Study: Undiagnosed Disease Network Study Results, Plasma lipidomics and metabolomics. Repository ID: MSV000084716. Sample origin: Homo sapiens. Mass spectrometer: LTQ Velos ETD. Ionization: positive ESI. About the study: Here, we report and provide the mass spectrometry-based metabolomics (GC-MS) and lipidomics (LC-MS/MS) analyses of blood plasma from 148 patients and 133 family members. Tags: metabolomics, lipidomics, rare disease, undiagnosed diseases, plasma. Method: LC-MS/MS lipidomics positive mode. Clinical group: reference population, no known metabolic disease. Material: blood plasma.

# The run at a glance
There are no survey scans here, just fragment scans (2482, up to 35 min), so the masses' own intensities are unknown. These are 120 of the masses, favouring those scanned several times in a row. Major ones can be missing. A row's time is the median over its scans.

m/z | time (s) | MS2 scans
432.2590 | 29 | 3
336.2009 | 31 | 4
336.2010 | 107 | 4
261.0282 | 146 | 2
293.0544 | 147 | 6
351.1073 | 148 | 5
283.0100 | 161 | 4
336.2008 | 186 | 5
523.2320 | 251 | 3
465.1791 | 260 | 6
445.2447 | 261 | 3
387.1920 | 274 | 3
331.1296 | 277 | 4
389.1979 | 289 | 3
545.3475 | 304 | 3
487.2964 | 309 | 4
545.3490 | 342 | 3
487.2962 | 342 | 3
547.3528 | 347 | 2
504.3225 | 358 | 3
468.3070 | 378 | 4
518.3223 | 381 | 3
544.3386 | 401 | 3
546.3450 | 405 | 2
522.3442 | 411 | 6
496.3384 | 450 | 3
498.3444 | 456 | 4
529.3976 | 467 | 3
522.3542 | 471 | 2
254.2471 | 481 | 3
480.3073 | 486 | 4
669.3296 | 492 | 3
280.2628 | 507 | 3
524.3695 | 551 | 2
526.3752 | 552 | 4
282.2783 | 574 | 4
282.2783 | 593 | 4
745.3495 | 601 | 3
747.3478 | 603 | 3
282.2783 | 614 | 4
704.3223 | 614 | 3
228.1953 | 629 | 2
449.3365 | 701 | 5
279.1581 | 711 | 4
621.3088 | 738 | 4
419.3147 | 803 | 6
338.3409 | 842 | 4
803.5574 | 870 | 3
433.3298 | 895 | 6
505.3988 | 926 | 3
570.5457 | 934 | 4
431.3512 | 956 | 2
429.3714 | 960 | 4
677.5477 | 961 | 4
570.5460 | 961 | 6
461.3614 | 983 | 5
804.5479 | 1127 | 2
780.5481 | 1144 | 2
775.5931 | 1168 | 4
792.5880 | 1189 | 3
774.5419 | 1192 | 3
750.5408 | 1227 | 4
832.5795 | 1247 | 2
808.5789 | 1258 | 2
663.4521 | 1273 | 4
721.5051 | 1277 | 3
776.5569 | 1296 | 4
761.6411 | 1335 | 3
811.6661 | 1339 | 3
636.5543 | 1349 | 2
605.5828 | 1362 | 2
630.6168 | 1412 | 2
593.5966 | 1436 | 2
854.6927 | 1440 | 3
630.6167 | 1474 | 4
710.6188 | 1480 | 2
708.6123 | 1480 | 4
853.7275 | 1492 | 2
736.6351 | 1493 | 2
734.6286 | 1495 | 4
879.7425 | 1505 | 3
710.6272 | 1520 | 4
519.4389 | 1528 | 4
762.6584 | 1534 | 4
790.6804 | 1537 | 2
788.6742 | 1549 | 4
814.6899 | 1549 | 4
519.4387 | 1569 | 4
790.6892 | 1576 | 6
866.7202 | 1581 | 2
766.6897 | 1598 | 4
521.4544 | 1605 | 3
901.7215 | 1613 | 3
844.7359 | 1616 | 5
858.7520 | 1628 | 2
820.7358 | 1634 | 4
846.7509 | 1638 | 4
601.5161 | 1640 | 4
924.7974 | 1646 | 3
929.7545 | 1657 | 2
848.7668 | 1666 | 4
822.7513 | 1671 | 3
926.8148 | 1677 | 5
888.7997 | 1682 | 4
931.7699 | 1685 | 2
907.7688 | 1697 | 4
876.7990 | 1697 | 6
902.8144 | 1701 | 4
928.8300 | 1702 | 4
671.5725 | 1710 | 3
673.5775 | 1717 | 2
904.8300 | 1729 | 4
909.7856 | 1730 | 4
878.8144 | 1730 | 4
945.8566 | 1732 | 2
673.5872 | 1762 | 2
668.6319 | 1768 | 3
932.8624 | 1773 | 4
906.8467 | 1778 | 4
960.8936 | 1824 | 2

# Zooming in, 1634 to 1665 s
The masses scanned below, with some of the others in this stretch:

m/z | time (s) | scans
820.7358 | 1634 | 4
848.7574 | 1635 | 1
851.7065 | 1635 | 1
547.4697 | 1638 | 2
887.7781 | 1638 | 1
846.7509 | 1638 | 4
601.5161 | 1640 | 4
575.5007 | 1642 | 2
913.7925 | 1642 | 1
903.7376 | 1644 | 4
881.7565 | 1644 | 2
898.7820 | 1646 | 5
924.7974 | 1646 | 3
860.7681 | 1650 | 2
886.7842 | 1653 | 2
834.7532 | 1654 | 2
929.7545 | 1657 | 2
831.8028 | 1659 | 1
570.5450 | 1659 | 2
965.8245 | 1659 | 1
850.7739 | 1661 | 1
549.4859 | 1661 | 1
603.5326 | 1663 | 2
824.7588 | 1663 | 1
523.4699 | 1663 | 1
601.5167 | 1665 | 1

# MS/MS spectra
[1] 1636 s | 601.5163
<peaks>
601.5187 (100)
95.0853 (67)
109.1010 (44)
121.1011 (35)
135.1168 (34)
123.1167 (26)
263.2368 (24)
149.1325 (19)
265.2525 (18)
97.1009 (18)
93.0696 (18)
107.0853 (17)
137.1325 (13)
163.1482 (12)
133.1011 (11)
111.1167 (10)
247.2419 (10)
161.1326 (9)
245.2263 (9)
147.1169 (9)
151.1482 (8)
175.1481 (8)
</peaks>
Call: Likely formula C39H70O5 ([M+H-H2O]+, ion C39H69O4+).
Fragment ions: m/z 93.0696 C7H9+; m/z 95.0853 C7H11+; m/z 97.1009 C7H13+; m/z 107.0853 C8H11+; m/z 109.1010 C8H13+; m/z 111.1167 C8H15+; m/z 121.1011 C9H13+; m/z 123.1167 C9H15+; m/z 133.1011 C10H13+; m/z 135.1168 C10H15+; m/z 137.1325 C10H17+; m/z 147.1169 C11H15+; m/z 149.1325 C11H17+; m/z 151.1482 C11H19+; m/z 161.1326 C12H17+; m/z 163.1482 C12H19+; m/z 175.1481 C13H19+; m/z 245.2263 C18H29+; m/z 247.2419 C18H31+; m/z 263.2368 C18H31O+; m/z 265.2525 C18H33O+; m/z 601.5187 precursor

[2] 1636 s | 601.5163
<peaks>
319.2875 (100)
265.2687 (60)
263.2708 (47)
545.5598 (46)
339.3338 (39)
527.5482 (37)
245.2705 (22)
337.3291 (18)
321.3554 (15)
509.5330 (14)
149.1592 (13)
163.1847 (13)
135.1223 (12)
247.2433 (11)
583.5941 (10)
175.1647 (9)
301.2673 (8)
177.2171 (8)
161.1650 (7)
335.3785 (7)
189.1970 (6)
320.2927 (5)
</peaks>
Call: Tentative composition C39H69O4+. This scan alone may not settle the call.

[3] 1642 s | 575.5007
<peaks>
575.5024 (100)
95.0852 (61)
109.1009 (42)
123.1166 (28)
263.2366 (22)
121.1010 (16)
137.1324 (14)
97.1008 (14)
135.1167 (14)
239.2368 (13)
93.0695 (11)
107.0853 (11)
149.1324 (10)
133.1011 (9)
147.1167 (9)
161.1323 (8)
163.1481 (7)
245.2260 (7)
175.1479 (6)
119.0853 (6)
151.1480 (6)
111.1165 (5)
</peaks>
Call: Ion formula C37H67O4+; adduct and structure open. Likely class: Glycerolipids.
Fragment ions: m/z 93.0695 C7H9+; m/z 95.0852 C7H11+; m/z 97.1008 C7H13+; m/z 107.0853 C8H11+; m/z 109.1009 C8H13+; m/z 111.1165 C8H15+; m/z 119.0853 C9H11+; m/z 121.1010 C9H13+; m/z 123.1166 C9H15+; m/z 133.1011 C10H13+; m/z 135.1167 C10H15+; m/z 137.1324 C10H17+; m/z 147.1167 C11H15+; m/z 149.1324 C11H17+; m/z 151.1480 C11H19+; m/z 161.1323 C12H17+; m/z 163.1481 C12H19+; m/z 175.1479 C13H19+; m/z 239.2368 C16H31O+; m/z 245.2260 C18H29+; m/z 263.2366 C18H31O+; m/z 575.5024 precursor

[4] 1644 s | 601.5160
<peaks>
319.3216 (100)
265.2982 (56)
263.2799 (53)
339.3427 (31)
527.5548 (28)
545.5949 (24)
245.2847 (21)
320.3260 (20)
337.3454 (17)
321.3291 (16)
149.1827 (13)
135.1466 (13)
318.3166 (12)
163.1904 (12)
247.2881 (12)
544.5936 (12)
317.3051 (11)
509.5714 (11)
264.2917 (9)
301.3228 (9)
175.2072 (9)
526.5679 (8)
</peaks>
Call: Tentative composition C39H69O4+. This scan alone may not settle the call.

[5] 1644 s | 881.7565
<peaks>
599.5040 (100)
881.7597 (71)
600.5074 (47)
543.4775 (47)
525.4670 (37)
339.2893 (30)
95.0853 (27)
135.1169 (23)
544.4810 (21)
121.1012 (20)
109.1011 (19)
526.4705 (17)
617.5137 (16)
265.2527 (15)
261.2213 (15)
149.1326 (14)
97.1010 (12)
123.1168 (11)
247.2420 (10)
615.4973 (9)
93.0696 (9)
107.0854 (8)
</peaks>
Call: Likely formula C57H100O6 ([M+H]+, ion C57H101O6+). Likely class: Glycerolipids.
Fragment ions: m/z 93.0696 C7H9+; m/z 95.0853 C7H11+; m/z 97.1010 C7H13+; m/z 107.0854 C8H11+; m/z 109.1011 C8H13+; m/z 121.1012 C9H13+; m/z 123.1168 C9H15+; m/z 135.1169 C10H15+; m/z 149.1326 C11H17+; m/z 247.2420 C18H31+; m/z 261.2213 C18H29O+; m/z 265.2527 C18H33O+; m/z 339.2893 C21H39O3+; m/z 525.4670 C36H61O2+; m/z 543.4775 C36H63O3+; m/z 599.5040 C39H67O4+; m/z 615.4973 C39H67O5+; m/z 617.5137 C39H69O5+; m/z 881.7597 precursor

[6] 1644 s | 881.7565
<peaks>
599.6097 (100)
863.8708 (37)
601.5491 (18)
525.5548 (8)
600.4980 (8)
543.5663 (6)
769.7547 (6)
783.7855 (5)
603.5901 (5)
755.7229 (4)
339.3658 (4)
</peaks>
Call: Tentative composition C57H101O6+.
Fragment ions: m/z 599.6097 C42H79O+; m/z 769.7547 C56H97+

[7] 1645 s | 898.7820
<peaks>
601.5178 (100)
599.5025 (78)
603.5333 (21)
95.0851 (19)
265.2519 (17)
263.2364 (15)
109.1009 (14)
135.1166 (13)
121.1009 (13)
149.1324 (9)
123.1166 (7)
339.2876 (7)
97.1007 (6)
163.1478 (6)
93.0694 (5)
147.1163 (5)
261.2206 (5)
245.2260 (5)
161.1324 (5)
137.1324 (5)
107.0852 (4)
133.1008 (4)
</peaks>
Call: Comes out with scan 5, and together they fit one molecule, C57H100O6, as [M+H]+ there and [M+NH4]+ here. Level 3: TG 54:5 | C57H100O6 | [M+NH4]+. Sum composition; the individual chains are not resolved.
Fragment ions: m/z 93.0694 C7H9+; m/z 95.0851 C7H11+; m/z 97.1007 C7H13+; m/z 107.0852 C8H11+; m/z 109.1009 C8H13+; m/z 121.1009 C9H13+; m/z 123.1166 C9H15+; m/z 133.1008 C10H13+; m/z 135.1166 C10H15+; m/z 137.1324 C10H17+; m/z 147.1163 C11H15+; m/z 149.1324 C11H17+; m/z 161.1324 C12H17+; m/z 163.1478 C12H19+; m/z 245.2260 C18H29+; m/z 261.2206 C18H29O+; m/z 263.2364 C18H31O+; m/z 265.2519 C18H33O+; m/z 339.2876 C21H39O3+; m/z 599.5025 C39H67O4+; m/z 601.5178 C39H69O4+; m/z 603.5333 C39H71O4+

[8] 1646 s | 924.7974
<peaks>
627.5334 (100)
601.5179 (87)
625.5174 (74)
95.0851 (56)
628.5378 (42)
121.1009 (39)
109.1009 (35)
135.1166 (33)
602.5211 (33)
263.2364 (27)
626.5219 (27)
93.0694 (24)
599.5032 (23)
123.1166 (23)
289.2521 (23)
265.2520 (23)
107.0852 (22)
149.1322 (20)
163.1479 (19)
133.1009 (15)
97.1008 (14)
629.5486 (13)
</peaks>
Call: Level 3: TG 56:6 | C59H102O6 | [M+NH4]+.
Fragment ions: m/z 93.0694 C7H9+; m/z 95.0851 C7H11+; m/z 97.1008 C7H13+; m/z 107.0852 C8H11+; m/z 109.1009 C8H13+; m/z 121.1009 C9H13+; m/z 123.1166 C9H15+; m/z 133.1009 C10H13+; m/z 135.1166 C10H15+; m/z 149.1322 C11H17+; m/z 163.1479 C12H19+; m/z 263.2364 C18H31O+; m/z 265.2520 C18H33O+; m/z 289.2521 C20H33O+; m/z 599.5032 C39H67O4+; m/z 601.5179 C39H69O4+; m/z 625.5174 C41H69O4+; m/z 627.5334 C41H71O4+; m/z 629.5486 C41H73O4+

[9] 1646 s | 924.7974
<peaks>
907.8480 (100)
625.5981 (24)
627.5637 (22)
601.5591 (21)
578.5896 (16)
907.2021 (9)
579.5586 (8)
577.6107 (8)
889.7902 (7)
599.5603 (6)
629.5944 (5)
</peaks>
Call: Tentative composition C59H106NO6+. Much of the strong signal is not assigned to this ion.

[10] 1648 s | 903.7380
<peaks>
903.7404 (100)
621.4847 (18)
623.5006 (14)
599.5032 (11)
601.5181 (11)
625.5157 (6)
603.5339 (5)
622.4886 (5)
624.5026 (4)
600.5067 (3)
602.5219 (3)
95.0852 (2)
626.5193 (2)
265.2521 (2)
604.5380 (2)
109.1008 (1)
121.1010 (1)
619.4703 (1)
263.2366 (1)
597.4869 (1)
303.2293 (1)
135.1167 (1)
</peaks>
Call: Elutes with scan 7, and together they fit one molecule, C57H100O6, as [M+NH4]+ there and [M+Na]+ here. The ion is then C57H100NaO6+.
Fragment ions: m/z 95.0852 C7H11+; m/z 109.1008 C8H13+; m/z 121.1010 C9H13+; m/z 135.1167 C10H15+; m/z 263.2366 C18H31O+; m/z 265.2521 C18H33O+; m/z 303.2293 C18H32NaO2+; m/z 597.4869 C39H65O4+; m/z 599.5032 C39H67O4+; m/z 601.5181 C39H69O4+; m/z 603.5339 C39H71O4+; m/z 619.4703 C39H64NaO4+; m/z 903.7404 precursor

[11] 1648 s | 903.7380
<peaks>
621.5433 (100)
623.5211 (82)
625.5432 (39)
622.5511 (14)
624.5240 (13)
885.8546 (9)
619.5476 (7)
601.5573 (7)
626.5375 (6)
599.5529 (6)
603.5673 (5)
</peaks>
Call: Comes out with scan 7, and together they fit one molecule, C57H100O6, as [M+NH4]+ there and [M+Na]+ here. So this ion is probably C57H100NaO6+.
Fragment ions: m/z 603.5673 C38H76NaO3+

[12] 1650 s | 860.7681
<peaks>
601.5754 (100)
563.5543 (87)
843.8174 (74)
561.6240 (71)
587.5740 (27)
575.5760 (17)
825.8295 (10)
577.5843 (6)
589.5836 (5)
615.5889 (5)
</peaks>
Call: Tentative composition C54H102NO6+.

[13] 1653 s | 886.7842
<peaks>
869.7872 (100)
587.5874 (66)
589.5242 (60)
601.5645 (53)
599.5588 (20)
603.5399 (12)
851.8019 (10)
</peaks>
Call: Tentative composition C56H104NO6+.

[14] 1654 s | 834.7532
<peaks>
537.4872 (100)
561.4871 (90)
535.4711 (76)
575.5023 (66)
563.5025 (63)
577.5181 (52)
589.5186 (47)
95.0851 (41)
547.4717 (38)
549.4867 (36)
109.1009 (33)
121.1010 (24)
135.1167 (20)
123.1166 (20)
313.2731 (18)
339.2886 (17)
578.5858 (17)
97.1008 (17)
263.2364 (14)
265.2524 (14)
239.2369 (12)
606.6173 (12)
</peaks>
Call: triacylglycerol; TG 49:2; C52H96O6; [M+NH4]+.
Fragment ions: m/z 95.0851 C7H11+; m/z 97.1008 C7H13+; m/z 109.1009 C8H13+; m/z 121.1010 C9H13+; m/z 123.1166 C9H15+; m/z 135.1167 C10H15+; m/z 239.2369 C16H31O+; m/z 263.2364 C18H31O+; m/z 265.2524 C18H33O+; m/z 313.2731 C19H37O3+; m/z 339.2886 C21H39O3+; m/z 535.4711 C34H63O4+; m/z 537.4872 C34H65O4+; m/z 547.4717 C35H63O4+; m/z 549.4867 C35H65O4+; m/z 561.4871 C36H65O4+; m/z 563.5025 C36H67O4+; m/z 575.5023 C37H67O4+; m/z 577.5181 C37H69O4+; m/z 578.5858 C38H76NO2+; m/z 589.5186 C38H69O4+; m/z 606.6173 C40H80NO2+

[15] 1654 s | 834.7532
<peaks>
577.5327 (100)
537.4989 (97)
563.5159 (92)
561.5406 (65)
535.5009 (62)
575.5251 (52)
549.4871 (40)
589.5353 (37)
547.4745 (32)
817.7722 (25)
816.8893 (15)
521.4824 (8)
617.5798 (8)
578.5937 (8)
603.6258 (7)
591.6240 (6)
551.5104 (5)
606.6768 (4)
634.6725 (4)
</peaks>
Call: Tentative composition C52H100NO6+.

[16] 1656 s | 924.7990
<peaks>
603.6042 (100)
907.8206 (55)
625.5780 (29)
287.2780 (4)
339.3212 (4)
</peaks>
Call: Ion formula C59H106NO6+; adduct and structure open. Likely class: Glycerolipids.
Fragment ions: m/z 603.6042 C41H79O2+; m/z 625.5780 C42H75NO2+•

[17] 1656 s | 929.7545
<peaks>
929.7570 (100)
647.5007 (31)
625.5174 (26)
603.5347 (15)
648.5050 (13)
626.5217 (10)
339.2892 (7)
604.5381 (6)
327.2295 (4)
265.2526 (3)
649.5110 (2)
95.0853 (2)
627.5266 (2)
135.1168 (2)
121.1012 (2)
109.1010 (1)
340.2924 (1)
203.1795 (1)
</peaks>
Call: Likely formula C59H102O6 ([M+Na]+, ion C59H102NaO6+). Likely class: Glycerolipids.
Fragment ions: m/z 95.0853 C7H11+; m/z 109.1010 C8H13+; m/z 121.1012 C9H13+; m/z 135.1168 C10H15+; m/z 203.1795 C15H23+; m/z 265.2526 C18H33O+; m/z 327.2295 C20H32NaO2+; m/z 339.2892 C21H39O3+; m/z 603.5347 C39H71O4+; m/z 929.7570 precursor

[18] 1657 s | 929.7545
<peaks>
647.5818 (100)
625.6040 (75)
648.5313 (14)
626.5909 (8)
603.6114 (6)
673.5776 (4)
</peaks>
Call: Ion formula C59H102NaO6+; adduct and structure open. This scan alone may not settle the call.

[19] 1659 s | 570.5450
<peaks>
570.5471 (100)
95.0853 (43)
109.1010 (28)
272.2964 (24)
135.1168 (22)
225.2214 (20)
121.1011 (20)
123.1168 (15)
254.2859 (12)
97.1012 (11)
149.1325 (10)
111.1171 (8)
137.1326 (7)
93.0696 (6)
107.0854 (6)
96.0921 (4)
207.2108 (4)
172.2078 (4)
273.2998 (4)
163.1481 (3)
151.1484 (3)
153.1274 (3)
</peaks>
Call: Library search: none. No confident formula. Low-mass fragments fit 163.1481 C12H19+, 153.1274 C10H17O+, 151.1484 C11H19+, 149.1325 C11H17+, 137.1326 C10H17+, 135.1168 C10H15+, 123.1168 C9H15+, 121.1011 C9H13+, 111.1171 C8H15+, 109.1010 C8H13+, 107.0854 C8H11+, 97.1012 C7H13+, 95.0853 C7H11+, 93.0696 C7H9+.

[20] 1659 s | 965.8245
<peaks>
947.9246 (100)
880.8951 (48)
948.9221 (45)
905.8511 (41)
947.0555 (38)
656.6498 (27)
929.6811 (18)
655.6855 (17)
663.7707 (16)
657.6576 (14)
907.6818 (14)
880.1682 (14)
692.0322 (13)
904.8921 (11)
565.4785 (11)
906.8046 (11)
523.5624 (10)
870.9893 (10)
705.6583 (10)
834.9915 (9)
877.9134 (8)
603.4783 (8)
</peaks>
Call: Tentative composition C61H109N2O6+. This ion alone may not settle the call.

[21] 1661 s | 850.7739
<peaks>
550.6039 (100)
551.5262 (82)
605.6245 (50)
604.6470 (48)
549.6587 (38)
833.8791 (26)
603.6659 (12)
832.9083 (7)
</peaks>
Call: Tentative composition C53H102NO6+. What was isolated is the M+2 isotope of that ion.

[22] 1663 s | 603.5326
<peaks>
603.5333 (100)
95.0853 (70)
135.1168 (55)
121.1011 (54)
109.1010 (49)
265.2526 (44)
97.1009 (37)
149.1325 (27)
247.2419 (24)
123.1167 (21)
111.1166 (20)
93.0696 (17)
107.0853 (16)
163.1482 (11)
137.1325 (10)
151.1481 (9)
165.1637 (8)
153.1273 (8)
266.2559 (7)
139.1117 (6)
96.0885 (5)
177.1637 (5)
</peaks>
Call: Ion formula C39H71O4+; adduct and structure open. Likely class: Glycerolipids.
Fragment ions: m/z 93.0696 C7H9+; m/z 95.0853 C7H11+; m/z 97.1009 C7H13+; m/z 107.0853 C8H11+; m/z 109.1010 C8H13+; m/z 111.1166 C8H15+; m/z 121.1011 C9H13+; m/z 123.1167 C9H15+; m/z 135.1168 C10H15+; m/z 137.1325 C10H17+; m/z 139.1117 C9H15O+; m/z 149.1325 C11H17+; m/z 151.1481 C11H19+; m/z 153.1273 C10H17O+; m/z 163.1482 C12H19+; m/z 165.1637 C12H21+; m/z 177.1637 C13H21+; m/z 247.2419 C18H31+; m/z 265.2526 C18H33O+; m/z 603.5333 precursor

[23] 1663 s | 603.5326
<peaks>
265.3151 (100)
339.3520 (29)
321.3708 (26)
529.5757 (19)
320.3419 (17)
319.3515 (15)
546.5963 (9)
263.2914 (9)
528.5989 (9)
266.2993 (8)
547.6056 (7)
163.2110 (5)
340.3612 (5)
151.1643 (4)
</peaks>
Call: Ion formula C39H71O4+; adduct and structure open. This scan alone may not settle the call.

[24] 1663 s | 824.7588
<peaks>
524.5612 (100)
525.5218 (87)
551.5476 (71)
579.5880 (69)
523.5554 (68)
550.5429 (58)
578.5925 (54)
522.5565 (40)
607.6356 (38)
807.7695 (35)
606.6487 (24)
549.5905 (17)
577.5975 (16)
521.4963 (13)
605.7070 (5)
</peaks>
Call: Tentative composition C51H100NO6+. What was isolated is the M+2 isotope of that ion.

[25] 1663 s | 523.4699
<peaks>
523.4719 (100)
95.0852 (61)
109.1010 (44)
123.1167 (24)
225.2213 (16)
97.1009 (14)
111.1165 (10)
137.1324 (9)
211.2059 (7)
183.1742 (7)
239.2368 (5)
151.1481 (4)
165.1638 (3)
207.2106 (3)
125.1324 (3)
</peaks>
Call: Ion formula C33H63O4+; adduct and structure open. Likely class: Glycerolipids.
Fragment ions: m/z 95.0852 C7H11+; m/z 97.1009 C7H13+; m/z 109.1010 C8H13+; m/z 111.1165 C8H15+; m/z 123.1167 C9H15+; m/z 125.1324 C9H17+; m/z 137.1324 C10H17+; m/z 151.1481 C11H19+; m/z 165.1638 C12H21+; m/z 183.1742 C12H23O+; m/z 207.2106 C15H27+; m/z 211.2059 C14H27O+; m/z 225.2213 C15H29O+; m/z 239.2368 C16H31O+; m/z 523.4719 precursor

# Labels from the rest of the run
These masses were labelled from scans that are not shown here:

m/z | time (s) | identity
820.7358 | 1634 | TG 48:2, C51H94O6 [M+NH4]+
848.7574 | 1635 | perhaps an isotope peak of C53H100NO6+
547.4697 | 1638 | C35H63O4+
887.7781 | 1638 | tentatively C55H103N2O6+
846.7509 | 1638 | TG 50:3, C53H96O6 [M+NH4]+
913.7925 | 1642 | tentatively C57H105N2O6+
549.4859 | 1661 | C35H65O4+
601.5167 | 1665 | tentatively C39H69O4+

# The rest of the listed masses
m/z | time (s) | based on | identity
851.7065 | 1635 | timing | probably [M+Na]+ of the molecule that gives 846.7509 (TG 50:3)
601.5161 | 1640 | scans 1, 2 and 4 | probably C39H70O5 [M+H-H2O]+
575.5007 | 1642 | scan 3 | C37H67O4+
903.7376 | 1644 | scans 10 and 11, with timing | probably [M+Na]+ of the molecule that gives 898.7820 (TG 54:5)
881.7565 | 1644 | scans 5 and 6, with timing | probably [M+H]+ of the molecule that gives 898.7820 (TG 54:5)
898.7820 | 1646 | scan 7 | TG 54:5, C57H100O6 [M+NH4]+
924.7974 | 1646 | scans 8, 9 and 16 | TG 56:6, C59H102O6 [M+NH4]+
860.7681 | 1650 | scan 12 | tentatively C54H102NO6+
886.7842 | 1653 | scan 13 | tentatively C56H104NO6+
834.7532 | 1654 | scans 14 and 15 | TG 49:2, C52H96O6 [M+NH4]+
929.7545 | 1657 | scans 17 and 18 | probably C59H102O6 [M+Na]+
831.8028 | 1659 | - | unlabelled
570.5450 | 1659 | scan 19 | unlabelled
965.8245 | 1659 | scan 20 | tentatively C61H109N2O6+
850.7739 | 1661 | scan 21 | perhaps an isotope peak of C53H102NO6+
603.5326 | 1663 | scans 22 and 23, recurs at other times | C39H71O4+ (perhaps background, or a peak's tail)
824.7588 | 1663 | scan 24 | perhaps an isotope peak of C51H100NO6+
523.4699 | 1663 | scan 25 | C33H63O4+

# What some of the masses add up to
- At 1638 s, 2 masses probably come from one molecule, TG 50:3 (C53H96O6): 846.7509 [M+NH4]+ and 851.7065 [M+Na]+.
- At 1646 s, 3 masses probably come from one molecule, TG 54:5 (C57H100O6): 898.7820 [M+NH4]+, 881.7565 [M+H]+ and 903.7376 [M+Na]+.